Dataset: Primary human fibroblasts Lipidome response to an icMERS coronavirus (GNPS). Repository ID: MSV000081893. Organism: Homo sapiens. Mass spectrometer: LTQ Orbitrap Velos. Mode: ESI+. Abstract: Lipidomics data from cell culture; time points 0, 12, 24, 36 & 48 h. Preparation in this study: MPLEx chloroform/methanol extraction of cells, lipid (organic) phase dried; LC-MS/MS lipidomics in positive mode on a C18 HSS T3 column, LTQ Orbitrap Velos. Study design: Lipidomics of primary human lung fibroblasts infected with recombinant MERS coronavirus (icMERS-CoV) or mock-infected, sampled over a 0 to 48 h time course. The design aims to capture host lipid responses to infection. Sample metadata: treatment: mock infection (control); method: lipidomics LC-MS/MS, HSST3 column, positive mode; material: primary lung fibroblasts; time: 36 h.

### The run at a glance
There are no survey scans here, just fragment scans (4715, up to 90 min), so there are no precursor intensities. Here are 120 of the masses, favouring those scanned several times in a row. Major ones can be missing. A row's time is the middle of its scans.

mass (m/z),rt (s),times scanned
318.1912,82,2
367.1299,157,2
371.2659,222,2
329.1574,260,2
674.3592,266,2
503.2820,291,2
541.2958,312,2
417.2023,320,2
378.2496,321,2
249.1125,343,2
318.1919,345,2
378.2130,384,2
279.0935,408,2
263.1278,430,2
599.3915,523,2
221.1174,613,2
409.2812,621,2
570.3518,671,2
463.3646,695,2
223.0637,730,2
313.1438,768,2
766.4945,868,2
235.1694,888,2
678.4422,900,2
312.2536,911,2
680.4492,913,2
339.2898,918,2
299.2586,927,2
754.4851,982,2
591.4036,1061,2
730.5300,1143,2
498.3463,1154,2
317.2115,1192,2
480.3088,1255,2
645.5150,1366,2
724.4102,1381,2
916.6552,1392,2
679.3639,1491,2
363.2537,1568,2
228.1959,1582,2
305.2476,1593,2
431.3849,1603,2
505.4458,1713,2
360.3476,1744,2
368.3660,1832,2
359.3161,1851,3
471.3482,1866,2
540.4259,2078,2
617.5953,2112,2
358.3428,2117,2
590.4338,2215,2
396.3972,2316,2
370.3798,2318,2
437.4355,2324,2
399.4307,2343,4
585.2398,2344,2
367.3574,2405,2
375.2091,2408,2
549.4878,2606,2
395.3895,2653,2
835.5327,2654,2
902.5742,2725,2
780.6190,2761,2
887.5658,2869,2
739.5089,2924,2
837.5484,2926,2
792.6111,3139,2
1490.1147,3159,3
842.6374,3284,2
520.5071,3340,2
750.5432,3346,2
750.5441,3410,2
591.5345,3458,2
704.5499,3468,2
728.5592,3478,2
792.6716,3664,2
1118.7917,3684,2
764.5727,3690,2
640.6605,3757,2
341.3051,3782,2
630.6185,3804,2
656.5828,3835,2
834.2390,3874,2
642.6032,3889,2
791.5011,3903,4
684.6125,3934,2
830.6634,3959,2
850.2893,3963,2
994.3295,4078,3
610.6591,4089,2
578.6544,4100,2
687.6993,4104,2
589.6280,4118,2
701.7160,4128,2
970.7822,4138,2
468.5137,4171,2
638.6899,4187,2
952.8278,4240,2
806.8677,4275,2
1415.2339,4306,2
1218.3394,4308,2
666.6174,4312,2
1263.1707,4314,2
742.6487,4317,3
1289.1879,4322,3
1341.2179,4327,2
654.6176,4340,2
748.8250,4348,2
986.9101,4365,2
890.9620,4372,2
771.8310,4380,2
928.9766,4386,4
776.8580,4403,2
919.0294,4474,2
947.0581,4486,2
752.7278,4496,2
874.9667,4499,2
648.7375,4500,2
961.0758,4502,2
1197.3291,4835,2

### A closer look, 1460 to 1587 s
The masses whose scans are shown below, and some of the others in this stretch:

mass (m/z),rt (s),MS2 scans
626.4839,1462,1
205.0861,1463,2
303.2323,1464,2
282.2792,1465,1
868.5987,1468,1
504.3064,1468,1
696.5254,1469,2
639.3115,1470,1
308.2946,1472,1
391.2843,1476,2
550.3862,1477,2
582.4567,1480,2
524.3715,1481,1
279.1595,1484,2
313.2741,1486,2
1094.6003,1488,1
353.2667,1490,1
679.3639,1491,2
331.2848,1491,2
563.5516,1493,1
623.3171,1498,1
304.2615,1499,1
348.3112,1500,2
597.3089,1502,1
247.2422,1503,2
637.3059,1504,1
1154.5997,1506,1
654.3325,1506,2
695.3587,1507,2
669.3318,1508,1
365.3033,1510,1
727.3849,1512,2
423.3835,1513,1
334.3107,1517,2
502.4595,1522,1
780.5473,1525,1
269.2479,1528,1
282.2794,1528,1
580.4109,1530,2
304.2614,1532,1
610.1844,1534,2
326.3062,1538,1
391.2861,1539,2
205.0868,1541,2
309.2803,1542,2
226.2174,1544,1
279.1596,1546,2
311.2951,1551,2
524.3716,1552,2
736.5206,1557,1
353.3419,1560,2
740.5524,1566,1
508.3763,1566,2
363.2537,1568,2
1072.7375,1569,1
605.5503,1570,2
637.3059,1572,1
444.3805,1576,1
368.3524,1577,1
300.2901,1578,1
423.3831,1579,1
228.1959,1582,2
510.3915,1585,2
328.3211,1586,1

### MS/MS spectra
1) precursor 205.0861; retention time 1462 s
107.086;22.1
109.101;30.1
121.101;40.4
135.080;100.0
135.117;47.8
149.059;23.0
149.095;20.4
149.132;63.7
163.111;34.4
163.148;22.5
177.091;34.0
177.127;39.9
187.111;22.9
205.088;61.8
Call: Ion formula C12H13O3+; adduct and structure open.

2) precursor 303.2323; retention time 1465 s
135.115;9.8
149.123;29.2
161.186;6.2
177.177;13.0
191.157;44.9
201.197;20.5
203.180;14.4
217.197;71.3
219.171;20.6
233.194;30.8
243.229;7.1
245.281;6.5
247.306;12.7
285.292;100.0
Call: Ion formula C20H31O2+; adduct and structure open. A better scan would help confirm this. Much of the strong signal is not assigned to this ion.

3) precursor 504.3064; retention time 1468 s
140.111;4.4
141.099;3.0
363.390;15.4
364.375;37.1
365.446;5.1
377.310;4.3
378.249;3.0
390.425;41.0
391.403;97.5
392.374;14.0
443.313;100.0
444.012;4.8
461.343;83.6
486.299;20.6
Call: Ion formula C23H48NNaO7P+; adduct and structure open. A better scan would help confirm this.

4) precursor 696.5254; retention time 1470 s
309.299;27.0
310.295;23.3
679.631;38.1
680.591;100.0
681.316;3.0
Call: Likely inorganic or metal-containing ion.

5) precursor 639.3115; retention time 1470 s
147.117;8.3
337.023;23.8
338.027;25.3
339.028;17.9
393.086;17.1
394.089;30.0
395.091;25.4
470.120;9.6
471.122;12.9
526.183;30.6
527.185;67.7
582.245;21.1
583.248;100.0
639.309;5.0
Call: Mass differences fit C4H8 to 583.248. Low-mass fragments fit 147.117 C11H15+.

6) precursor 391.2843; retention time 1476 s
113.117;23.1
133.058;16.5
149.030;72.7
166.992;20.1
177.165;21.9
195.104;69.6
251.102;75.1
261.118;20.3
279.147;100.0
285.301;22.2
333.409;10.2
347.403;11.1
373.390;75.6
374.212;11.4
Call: Best ion formula, uncertain: C24H39O4+. Much of the strong signal is not assigned to this ion.

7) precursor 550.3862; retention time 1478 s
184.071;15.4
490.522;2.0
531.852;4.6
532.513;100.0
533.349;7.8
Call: Best ion formula, uncertain: C28H57NO7P+.

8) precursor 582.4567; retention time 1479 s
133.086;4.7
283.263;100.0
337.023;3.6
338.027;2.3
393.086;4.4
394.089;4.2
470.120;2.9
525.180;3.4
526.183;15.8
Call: Candidate ion formulas, none certain: C30H64NO9+, score 0.19.

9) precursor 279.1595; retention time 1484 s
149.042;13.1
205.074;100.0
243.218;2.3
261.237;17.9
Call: Ion formula C16H23O4+; adduct and structure open. A better scan would help confirm this. Much of the strong signal is not assigned to this ion.

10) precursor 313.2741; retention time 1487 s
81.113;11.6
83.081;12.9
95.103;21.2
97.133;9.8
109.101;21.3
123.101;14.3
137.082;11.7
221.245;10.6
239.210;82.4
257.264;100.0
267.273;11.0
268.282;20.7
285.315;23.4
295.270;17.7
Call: Ion formula C19H37O3+; adduct and structure open. A better scan would help confirm this. Much of the strong signal is not assigned to this ion.

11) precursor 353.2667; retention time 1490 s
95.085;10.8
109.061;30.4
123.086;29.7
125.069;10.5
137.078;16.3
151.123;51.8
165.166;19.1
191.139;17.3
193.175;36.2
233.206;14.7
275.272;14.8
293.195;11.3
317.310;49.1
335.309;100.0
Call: Best ion formula, uncertain: C19H38NaO4+. Another ion of the same compound would help confirm this.

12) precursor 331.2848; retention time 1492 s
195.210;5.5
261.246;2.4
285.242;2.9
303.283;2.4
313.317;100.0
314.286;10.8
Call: Best ion formula, uncertain: C19H39O4+. A better scan would help confirm this. Much of the strong signal is not assigned to this ion.

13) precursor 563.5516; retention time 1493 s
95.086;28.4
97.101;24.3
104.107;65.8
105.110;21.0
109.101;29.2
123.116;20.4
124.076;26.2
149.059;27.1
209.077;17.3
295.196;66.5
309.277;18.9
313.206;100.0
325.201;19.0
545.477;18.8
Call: Low-mass fragments fit 123.116 C9H15+, 109.101 C8H13+, 104.107 C5H14NO+, 97.101 C7H13+, 95.086 C7H11+. Commonly read as 104.107 (choline), though other structures fit.

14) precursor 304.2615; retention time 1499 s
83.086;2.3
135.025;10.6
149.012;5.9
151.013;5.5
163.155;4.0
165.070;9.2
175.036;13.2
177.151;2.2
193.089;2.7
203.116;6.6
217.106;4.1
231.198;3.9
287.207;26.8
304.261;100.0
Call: Low-mass fragments fit 83.086 C6H11+.

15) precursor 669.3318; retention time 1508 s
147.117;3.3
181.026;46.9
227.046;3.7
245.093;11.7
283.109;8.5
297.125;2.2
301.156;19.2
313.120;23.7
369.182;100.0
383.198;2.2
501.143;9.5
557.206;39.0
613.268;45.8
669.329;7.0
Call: Mass differences fit C4H8 to 613.268. Candidate ion formulas, none certain: C41H46N2NaO5+, score 0.12.

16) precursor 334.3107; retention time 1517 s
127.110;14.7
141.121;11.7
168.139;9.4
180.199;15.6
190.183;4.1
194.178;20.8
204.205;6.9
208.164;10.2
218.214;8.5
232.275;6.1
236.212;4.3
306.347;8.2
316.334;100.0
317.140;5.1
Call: Best ion formula, uncertain: C22H40NO+. A better scan would help confirm this. Much of the strong signal is not assigned to this ion.

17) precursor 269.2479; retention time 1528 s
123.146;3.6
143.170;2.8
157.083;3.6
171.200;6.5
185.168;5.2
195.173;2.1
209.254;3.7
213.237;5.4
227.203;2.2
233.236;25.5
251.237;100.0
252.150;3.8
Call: A weak lead: FA 17:1, C17H32O2, [M+H]+.
Assigned peaks:
251.237 C17H31O+ (loss of H2O)

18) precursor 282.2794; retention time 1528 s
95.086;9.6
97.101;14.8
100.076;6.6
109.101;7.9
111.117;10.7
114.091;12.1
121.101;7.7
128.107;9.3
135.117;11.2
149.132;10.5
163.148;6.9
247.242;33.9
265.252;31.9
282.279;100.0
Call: [M+H]+ of FA 18:1 amide, C18H35NO; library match, given at the level the spectrum supports. (fatty acid amide).
Assigned peaks:
282.279 C18H36NO+ (precursor)
265.252 C18H33O+ (loss of NH3)
247.242 C18H31+ (loss of H2O + NH3)
149.132 C11H17+
135.117 C10H15+
128.107 C7H14NO+ (loss of C11H22)
121.101 C9H13+
114.091 C6H12NO+ (loss of C12H24)
111.117 C8H15+ (loss of C10H21NO)
109.101 C8H13+ (loss of C10H23NO)
100.076 C5H10NO+ (loss of C13H26)
97.101 C7H13+ (loss of C11H23NO)
95.086 C7H11+ (loss of C11H25NO)

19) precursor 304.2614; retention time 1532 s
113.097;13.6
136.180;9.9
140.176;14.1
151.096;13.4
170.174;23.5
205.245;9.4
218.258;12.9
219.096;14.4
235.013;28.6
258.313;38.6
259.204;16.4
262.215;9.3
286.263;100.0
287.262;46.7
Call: Appears at about the same time as scan 18, and the two masses fit one molecule, C18H35NO, as [M+H]+ there and [M+Na]+ here. So this ion is probably C18H35NNaO+.

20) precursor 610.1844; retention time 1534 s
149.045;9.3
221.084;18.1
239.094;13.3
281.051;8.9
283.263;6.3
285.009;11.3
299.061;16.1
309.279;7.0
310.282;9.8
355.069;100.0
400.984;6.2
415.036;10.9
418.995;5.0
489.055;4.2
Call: Likely siloxane background ion.

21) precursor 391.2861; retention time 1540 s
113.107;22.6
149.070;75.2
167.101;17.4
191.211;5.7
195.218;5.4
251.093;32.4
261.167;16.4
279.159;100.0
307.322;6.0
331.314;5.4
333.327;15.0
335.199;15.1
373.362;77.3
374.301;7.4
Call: Best ion formula, uncertain: C24H39O4+. A better scan would help confirm this. Much of the strong signal is not assigned to this ion.

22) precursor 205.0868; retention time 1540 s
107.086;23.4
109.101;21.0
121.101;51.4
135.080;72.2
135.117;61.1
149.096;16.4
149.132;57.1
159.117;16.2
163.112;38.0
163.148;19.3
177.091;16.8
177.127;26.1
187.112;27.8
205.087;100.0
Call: Ion formula C12H13O3+; adduct and structure open.

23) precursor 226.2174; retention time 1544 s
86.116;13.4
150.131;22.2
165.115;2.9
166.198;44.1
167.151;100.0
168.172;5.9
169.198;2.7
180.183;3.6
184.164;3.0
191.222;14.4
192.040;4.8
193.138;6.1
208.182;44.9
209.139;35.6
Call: Best ion formula, uncertain: C14H28NO+. A better scan would help confirm this. Much of the strong signal is not assigned to this ion.

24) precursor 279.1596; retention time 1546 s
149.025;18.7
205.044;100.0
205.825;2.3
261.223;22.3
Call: Ion formula C16H23O4+; adduct and structure open. A better scan would help confirm this. Much of the strong signal is not assigned to this ion.

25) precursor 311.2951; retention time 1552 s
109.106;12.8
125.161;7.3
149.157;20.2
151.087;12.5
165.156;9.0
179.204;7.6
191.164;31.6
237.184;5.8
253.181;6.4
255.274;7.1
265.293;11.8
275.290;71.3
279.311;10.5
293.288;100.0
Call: Best ion formula, uncertain: C20H39O2+. Much of the strong signal is not assigned to this ion.

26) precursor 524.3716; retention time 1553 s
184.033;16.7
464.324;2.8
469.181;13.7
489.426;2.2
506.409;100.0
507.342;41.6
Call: Ion formula C26H55NO7P+; adduct and structure open. A better scan would help confirm this. Much of the strong signal is not assigned to this ion.

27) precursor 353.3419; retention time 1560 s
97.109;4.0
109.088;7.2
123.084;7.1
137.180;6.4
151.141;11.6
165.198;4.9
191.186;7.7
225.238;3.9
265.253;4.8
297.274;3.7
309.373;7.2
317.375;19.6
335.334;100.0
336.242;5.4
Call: Ion formula C23H45O2+; adduct and structure open. A better scan would help confirm this.

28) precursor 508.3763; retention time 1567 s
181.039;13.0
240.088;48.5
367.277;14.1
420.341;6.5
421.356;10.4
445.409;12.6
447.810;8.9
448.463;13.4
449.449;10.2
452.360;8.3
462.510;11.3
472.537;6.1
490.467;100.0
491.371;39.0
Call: Best ion formula, uncertain: C26H55NO6P+.

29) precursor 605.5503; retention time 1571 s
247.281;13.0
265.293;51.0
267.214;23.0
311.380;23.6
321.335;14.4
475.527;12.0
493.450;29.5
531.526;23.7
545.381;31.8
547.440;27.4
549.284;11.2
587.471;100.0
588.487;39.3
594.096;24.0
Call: Ion formula C39H73O4+; adduct and structure open. A better scan would help confirm this.

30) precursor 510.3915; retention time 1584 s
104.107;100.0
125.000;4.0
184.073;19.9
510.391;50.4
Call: Likely the lipid LPC O-18:0 (C26H56NO6P, [M+H]+).
Assigned peaks:
510.391 C26H57NO6P+ (precursor)
184.073 C5H15NO4P+
104.107 C5H14NO+

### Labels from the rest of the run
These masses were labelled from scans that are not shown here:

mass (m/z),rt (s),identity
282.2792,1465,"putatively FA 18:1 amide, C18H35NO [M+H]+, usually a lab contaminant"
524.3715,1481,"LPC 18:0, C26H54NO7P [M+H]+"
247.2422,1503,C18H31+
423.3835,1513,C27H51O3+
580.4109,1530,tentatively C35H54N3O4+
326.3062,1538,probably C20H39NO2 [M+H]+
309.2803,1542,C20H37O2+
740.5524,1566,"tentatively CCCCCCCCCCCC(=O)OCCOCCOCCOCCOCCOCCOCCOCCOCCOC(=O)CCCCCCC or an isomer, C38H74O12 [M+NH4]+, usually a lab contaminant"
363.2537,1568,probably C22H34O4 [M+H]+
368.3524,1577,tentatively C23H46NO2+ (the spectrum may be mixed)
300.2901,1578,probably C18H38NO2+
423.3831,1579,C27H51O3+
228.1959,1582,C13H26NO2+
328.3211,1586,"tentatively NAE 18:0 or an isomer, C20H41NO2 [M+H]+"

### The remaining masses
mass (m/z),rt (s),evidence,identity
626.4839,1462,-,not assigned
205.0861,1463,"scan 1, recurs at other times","probably C12H13O3+ (perhaps background, or a peak's tail)"
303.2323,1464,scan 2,probably C20H31O2+ (the spectrum may be mixed)
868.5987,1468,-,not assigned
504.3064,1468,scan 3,probably C23H48NNaO7P+
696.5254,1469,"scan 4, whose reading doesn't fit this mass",not assigned
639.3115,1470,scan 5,not assigned
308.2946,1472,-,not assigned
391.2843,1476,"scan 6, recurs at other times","tentatively C24H39O4+ (the spectrum may be mixed) (perhaps background, or a peak's tail)"
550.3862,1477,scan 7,tentatively C28H57NO7P+
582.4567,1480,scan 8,not assigned
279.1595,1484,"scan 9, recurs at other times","probably C16H23O4+ (the spectrum may be mixed) (perhaps background, or a peak's tail)"
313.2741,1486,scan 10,probably C19H37O3+ (the spectrum may be mixed)
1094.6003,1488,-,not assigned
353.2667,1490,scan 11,tentatively C19H38NaO4+
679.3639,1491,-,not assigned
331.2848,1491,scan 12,tentatively C19H39O4+ (the spectrum may be mixed)
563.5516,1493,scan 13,not assigned
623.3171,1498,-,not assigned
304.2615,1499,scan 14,not assigned
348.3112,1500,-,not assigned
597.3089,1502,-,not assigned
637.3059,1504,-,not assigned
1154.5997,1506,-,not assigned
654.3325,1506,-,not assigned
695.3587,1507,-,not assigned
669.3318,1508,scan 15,not assigned
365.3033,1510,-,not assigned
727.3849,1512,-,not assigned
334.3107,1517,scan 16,tentatively C22H40NO+ (the spectrum may be mixed)
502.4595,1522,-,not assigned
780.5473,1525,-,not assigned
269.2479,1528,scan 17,"tentatively FA 17:1, C17H32O2 [M+H]+"
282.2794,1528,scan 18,"putatively FA 18:1 amide, C18H35NO [M+H]+, usually a lab contaminant"
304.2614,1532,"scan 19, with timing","probably [M+Na]+ of the molecule that gives 282.2794 (putatively FA 18:1 amide), usually a lab contaminant"
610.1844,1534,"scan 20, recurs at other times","probably a siloxane background ion (perhaps background, or a peak's tail)"
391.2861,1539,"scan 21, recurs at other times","tentatively C24H39O4+ (the spectrum may be mixed) (perhaps background, or a peak's tail)"
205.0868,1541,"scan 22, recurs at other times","probably C12H13O3+ (perhaps background, or a peak's tail)"
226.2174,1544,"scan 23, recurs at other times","tentatively C14H28NO+ (the spectrum may be mixed) (perhaps background, or a peak's tail)"
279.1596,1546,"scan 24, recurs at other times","probably C16H23O4+ (the spectrum may be mixed) (perhaps background, or a peak's tail)"
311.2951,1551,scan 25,tentatively C20H39O2+ (the spectrum may be mixed)
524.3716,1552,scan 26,probably C26H55NO7P+ (the spectrum may be mixed)
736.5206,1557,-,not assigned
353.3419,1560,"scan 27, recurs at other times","probably C23H45O2+ (perhaps background, or a peak's tail)"
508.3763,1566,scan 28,tentatively C26H55NO6P+
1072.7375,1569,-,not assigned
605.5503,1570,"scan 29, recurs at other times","probably C39H73O4+ (perhaps background, or a peak's tail)"
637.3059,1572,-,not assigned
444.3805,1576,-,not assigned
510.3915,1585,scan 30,"likely LPC O-18:0, C26H56NO6P [M+H]+"

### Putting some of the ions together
- At 1528 s, 2 masses probably come from one molecule, putatively FA 18:1 amide (C18H35NO), usually a lab contaminant: 282.2794 [M+H]+ and 304.2614 [M+Na]+.